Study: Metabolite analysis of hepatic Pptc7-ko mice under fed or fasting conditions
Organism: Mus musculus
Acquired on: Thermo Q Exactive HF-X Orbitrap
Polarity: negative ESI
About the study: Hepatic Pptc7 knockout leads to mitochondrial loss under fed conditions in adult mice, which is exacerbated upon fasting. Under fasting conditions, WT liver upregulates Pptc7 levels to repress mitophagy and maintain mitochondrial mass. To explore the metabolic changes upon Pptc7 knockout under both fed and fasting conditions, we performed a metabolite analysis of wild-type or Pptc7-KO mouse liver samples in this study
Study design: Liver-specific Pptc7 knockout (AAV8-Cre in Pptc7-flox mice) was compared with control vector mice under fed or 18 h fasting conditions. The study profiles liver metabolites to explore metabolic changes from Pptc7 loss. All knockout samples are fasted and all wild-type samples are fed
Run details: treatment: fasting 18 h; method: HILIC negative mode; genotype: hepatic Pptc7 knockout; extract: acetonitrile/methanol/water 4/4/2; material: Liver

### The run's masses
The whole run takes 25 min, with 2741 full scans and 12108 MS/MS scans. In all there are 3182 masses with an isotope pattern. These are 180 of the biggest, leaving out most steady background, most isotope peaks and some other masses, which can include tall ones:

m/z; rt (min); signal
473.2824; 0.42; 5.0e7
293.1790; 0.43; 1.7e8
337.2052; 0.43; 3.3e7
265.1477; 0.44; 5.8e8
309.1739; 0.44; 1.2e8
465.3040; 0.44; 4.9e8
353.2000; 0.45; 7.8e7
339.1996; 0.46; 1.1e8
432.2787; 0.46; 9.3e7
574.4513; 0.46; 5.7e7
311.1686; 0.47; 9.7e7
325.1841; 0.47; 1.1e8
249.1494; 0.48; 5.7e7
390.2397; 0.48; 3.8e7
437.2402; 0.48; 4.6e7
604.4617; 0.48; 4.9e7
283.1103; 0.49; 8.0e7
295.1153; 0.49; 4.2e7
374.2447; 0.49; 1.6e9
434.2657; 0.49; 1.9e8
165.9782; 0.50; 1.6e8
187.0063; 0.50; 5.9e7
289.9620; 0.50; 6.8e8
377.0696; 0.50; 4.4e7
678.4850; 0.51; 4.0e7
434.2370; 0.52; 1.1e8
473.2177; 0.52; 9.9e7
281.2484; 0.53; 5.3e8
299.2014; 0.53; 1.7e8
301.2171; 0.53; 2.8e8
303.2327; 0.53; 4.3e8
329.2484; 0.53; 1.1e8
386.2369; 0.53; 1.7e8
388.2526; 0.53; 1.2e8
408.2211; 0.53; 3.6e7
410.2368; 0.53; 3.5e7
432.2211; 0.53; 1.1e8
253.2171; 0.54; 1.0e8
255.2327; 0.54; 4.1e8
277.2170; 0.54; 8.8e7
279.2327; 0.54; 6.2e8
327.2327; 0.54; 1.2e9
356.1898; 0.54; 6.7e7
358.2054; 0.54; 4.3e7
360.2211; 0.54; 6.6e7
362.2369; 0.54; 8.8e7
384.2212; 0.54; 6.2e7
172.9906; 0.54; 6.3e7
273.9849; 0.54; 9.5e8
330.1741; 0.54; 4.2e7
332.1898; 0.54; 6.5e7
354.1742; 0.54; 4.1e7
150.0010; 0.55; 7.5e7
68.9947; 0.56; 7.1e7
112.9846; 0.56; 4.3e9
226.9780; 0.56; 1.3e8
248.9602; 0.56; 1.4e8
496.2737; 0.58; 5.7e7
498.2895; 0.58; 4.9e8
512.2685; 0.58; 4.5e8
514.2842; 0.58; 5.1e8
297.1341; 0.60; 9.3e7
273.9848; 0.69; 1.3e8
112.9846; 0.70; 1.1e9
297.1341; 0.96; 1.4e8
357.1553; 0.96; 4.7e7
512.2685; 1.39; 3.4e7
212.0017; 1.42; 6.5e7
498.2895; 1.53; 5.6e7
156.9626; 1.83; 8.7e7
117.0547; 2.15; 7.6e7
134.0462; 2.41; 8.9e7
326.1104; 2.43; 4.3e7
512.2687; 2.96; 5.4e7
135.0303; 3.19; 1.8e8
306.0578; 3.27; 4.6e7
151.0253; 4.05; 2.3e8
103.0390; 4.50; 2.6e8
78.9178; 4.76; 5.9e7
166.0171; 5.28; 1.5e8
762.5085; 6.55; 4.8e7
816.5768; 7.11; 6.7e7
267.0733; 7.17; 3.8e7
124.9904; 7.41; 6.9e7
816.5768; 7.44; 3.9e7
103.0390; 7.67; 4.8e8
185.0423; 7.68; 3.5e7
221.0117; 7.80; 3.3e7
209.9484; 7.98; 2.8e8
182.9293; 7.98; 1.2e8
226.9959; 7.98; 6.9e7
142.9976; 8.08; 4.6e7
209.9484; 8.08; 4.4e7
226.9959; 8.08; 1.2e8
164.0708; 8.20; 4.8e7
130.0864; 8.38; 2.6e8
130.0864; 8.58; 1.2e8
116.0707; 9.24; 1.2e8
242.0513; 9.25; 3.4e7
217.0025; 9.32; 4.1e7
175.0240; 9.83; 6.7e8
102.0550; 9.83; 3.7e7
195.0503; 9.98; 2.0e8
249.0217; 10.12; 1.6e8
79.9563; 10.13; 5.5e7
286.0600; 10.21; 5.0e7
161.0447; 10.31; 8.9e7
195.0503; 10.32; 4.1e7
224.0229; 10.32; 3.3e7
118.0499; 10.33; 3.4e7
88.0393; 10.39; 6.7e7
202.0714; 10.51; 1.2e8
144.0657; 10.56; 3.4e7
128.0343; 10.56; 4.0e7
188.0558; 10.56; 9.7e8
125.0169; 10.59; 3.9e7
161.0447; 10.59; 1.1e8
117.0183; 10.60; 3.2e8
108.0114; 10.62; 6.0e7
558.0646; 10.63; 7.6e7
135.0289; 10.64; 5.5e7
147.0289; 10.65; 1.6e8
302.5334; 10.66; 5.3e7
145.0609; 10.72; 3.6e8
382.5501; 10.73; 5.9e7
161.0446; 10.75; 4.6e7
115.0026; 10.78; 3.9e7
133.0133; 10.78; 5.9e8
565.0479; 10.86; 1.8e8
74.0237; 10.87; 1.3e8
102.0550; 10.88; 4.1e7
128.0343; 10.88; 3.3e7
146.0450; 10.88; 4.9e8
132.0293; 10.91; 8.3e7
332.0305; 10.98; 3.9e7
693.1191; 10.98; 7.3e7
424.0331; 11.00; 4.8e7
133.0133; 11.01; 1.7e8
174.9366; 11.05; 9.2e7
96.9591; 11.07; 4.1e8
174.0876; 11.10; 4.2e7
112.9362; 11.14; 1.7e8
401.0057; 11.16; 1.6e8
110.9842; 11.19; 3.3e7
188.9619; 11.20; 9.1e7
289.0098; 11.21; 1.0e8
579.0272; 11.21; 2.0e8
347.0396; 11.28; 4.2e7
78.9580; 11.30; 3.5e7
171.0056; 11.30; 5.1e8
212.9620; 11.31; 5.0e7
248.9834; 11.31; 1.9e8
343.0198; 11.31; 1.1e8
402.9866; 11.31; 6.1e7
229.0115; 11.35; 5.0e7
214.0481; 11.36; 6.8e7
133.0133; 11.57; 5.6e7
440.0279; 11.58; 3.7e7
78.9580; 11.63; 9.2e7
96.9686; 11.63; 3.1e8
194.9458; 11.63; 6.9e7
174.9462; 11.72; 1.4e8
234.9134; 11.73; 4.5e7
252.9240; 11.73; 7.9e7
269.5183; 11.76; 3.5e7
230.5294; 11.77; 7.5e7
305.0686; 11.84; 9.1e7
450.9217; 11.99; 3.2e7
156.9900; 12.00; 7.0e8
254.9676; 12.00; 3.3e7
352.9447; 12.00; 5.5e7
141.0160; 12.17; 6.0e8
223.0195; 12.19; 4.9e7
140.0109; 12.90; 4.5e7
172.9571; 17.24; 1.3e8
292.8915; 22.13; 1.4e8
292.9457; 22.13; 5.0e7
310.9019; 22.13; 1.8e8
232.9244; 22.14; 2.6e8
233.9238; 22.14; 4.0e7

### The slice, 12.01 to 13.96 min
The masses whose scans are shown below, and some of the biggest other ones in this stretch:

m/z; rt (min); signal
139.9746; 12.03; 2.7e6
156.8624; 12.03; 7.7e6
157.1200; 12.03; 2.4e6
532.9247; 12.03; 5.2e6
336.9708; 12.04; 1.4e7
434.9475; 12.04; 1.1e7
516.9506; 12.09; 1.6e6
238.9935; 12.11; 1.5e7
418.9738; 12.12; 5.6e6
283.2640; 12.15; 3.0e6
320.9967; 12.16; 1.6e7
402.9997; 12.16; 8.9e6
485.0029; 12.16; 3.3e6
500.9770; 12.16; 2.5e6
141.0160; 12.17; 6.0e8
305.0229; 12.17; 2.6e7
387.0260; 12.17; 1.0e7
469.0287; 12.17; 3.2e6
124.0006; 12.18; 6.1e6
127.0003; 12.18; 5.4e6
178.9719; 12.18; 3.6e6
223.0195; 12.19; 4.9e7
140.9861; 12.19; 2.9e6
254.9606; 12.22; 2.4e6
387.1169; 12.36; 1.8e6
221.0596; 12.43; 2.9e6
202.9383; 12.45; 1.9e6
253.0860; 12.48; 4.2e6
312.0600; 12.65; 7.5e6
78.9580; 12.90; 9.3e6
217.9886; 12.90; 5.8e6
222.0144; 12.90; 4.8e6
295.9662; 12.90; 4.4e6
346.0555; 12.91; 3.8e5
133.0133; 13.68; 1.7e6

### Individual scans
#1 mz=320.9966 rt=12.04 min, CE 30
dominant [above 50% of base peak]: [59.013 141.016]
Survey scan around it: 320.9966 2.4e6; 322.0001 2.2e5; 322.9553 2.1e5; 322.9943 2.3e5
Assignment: Probably not a sample metabolite as such: salt cluster ion, C8H12O8Na2K-. Confidence 0.97.

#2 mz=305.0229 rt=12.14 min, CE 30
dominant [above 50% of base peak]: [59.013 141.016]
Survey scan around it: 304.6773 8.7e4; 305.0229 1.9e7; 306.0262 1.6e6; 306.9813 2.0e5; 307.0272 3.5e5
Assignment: Probably not a sample metabolite as such: salt cluster ion, C8H12O8Na3-. Confidence 0.96.

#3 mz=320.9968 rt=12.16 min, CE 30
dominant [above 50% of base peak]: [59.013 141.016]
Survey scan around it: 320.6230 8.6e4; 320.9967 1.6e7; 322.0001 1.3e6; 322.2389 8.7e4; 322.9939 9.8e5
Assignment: Probably not a sample metabolite as such: salt cluster ion, C8H12O8Na2K-. Confidence 0.97.

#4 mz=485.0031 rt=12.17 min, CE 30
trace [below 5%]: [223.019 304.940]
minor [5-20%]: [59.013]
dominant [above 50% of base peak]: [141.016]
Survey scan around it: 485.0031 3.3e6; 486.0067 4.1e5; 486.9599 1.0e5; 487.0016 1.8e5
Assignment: Probably not a sample metabolite as such: salt cluster ion, C12H18O12Na4K-. Confidence 0.81.

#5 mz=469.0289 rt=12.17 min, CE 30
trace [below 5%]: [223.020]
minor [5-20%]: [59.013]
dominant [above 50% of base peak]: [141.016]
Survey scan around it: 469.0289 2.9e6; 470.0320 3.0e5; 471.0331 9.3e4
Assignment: Probably not a sample metabolite as such: salt cluster ion, C12H18O12Na5-. Confidence 0.92.

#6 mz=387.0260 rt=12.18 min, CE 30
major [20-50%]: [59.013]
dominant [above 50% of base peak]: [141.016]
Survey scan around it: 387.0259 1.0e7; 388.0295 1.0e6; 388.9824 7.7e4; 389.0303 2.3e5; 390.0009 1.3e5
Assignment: Probably not a sample metabolite as such: salt cluster ion, C10H15O10Na4-. Confidence 0.86.

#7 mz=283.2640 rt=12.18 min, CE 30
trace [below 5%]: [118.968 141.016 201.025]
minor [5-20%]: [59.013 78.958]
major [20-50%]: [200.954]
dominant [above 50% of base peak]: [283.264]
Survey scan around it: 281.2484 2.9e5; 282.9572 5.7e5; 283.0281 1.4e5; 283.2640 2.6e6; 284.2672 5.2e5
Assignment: Ion C18H35O2-, likely [M-H]- of C18H36O2; structure open.

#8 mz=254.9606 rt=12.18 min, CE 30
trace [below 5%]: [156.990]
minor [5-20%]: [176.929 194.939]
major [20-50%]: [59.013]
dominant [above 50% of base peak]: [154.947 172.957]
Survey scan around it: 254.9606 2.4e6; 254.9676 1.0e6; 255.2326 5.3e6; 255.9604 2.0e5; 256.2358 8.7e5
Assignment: Reads as inorganic or metal-containing ion. Confidence 0.80. The spectrum may be mixed.

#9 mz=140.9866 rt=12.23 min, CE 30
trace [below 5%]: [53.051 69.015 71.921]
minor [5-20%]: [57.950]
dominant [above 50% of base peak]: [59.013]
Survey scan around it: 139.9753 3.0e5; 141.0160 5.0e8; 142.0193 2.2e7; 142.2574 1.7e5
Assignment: Best ion formula, uncertain: C2H5O5S-. Confidence 0.55. The spectrum may be mixed.
Peak formulas, by exact mass:
- 59.013 = C2H3O2-

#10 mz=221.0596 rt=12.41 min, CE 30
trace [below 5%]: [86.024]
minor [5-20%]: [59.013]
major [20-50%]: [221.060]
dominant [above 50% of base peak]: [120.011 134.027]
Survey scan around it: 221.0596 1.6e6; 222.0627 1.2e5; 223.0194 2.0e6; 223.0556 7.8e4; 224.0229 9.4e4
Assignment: C7H14N2O4S, seen as [M-H]-; assigned to Cystathionine, NC(CCSCC(N)C(=O)O)C(=O)O. Confidence 0.96. Class: Carboxylic acids and derivatives.
Possible structures for C7H14N2O4S [M-H]- (probability):
- Cystathionine, NC(CCSCC(N)C(=O)O)C(=O)O, p=0.96
- not listed, p=0.04
Peak formulas, by exact mass:
- 59.013 = C2H3O2- acetate or sugar cross-ring ion
- 120.011 = C3H6NO2S-
- 134.027 = C4H8NO2S-
- 221.060 = C7H13N2O4S- (precursor)

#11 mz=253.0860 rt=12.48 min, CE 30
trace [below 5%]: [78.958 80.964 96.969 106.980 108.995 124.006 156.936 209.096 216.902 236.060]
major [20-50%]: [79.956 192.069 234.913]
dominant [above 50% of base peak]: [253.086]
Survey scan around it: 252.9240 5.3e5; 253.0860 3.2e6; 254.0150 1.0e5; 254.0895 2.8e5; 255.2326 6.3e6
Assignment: Ion C8H17N2O5S-, likely [M-H]- of C8H18N2O5S; structure open. Confidence 0.98. Class: Carboxylic acids and derivatives.
Possible structures for C8H18N2O5S [M-H]- (probability):
- NC(CCCCNCCS(=O)(=O)O)C(=O)O (in silico), p=0.20
- NCCCCC(NCCS(=O)(=O)O)C(=O)O (in silico), p=0.03
- not listed, p=0.77
Peak formulas, by exact mass:
- 80.964 = HO3S-
- 106.980 = C2H3O3S-
- 108.995 = C2H5O3S-
- 124.006 = C2H6NO3S-
- 192.069 = C7H14NO3S-
- 209.096 = C7H17N2O3S-
- 253.086 = C8H17N2O5S- (precursor)

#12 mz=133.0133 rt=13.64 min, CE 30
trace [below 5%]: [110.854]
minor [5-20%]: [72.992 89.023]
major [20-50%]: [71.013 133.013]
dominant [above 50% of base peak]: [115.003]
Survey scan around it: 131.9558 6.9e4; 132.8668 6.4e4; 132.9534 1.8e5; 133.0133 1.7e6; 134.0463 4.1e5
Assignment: The ion is C4H5O5-. Confidence 1.00. Class: Hydroxy acids and derivatives.
Peak formulas, by exact mass:
- 71.013 = C3H3O2-
- 72.992 = C2HO3-
- 89.023 = C3H5O3-
- 115.003 = C4H3O4-
- 133.013 = C4H5O5- (precursor)

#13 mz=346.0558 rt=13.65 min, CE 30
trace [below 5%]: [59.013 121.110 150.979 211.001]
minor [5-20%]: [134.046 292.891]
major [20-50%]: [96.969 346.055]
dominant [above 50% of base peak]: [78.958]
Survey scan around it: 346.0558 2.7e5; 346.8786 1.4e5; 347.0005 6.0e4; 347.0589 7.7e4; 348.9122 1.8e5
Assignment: Level 2: adenosine 5'-monophosphate | C10H14N5O7P | [M-H]- | Nc1ncnc2c1ncn2C1OC(COP(=O)(O)O)C(O)C1O Ambiguous: 3'-AMP (Nc1ncnc2c1ncn2C1OC(CO)C(OP(=O)(O)O)C1O) fits too.
Peak formulas, by exact mass:
- 78.958 = O3P-
- 96.969 = H2O4P-
- 134.046 = C5H4N5-
- 150.979 = C3H4O5P-
- 346.055 = C10H13N5O7P- (precursor)

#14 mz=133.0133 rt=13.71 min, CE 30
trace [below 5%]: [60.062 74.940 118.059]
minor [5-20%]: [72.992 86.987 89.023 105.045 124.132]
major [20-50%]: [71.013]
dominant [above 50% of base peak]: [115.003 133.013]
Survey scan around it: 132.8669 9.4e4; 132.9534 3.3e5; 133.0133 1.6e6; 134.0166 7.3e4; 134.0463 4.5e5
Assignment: The ion is C4H5O5-. Confidence 0.92.
Peak formulas, by exact mass:
- 71.013 = C3H3O2-
- 72.992 = C2HO3-
- 89.023 = C3H5O3-
- 115.003 = C4H3O4-
- 133.013 = C4H5O5- (precursor)

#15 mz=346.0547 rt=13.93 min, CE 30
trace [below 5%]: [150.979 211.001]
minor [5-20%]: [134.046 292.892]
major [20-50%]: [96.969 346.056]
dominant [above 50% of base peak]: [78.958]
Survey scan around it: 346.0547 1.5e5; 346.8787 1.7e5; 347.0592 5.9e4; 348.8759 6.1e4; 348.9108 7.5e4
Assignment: Neutral formula C10H14N5O7P ([M-H]-); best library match adenosine 5'-monophosphate, SMILES Nc1ncnc2c1ncn2C1OC(COP(=O)(O)O)C(O)C1O. Ambiguous: 3'-AMP (Nc1ncnc2c1ncn2C1OC(CO)C(OP(=O)(O)O)C1O) fits too. Belongs to Nucleosides, nucleotides, and analogues / Purine nucleotides.
Peak formulas, by exact mass:
- 78.958 = O3P-
- 96.969 = H2O4P-
- 134.046 = C5H4N5-
- 150.979 = C3H4O5P-
- 211.001 = C6H4N4O3P-
- 346.056 = C10H13N5O7P- (precursor)

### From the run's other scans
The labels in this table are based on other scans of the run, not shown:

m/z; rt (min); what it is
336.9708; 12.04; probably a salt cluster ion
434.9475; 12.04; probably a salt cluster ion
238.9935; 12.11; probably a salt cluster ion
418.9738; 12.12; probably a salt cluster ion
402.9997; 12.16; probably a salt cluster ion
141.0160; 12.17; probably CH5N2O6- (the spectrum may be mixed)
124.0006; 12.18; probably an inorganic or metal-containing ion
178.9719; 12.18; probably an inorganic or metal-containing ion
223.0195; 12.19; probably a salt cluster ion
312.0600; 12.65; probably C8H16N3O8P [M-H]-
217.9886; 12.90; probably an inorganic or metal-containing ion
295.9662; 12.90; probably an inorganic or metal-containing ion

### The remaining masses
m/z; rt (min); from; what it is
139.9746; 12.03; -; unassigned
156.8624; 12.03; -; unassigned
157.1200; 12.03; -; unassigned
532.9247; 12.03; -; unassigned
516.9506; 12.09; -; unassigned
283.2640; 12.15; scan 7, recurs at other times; probably C18H36O2 [M-H]- (perhaps background, or a peak's tail)
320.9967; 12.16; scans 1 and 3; probably a salt cluster ion
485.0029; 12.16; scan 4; probably a salt cluster ion
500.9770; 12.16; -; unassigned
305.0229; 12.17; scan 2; probably a salt cluster ion
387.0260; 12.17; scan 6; probably a salt cluster ion
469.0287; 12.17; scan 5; probably a salt cluster ion
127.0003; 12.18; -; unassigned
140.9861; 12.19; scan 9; tentatively C2H5O5S- (the spectrum may be mixed)
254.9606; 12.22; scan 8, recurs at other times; probably an inorganic or metal-containing ion (perhaps background, or a peak's tail)
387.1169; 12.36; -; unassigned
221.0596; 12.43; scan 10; Cystathionine, C7H14N2O4S [M-H]-
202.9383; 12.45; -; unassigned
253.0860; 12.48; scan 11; probably C8H18N2O5S [M-H]-
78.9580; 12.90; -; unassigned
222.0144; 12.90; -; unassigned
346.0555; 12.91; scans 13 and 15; putatively adenosine 5'-monophosphate or an isomer, C10H14N5O7P [M-H]-
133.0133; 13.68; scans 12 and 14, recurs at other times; C4H5O5- (perhaps background, or a peak's tail)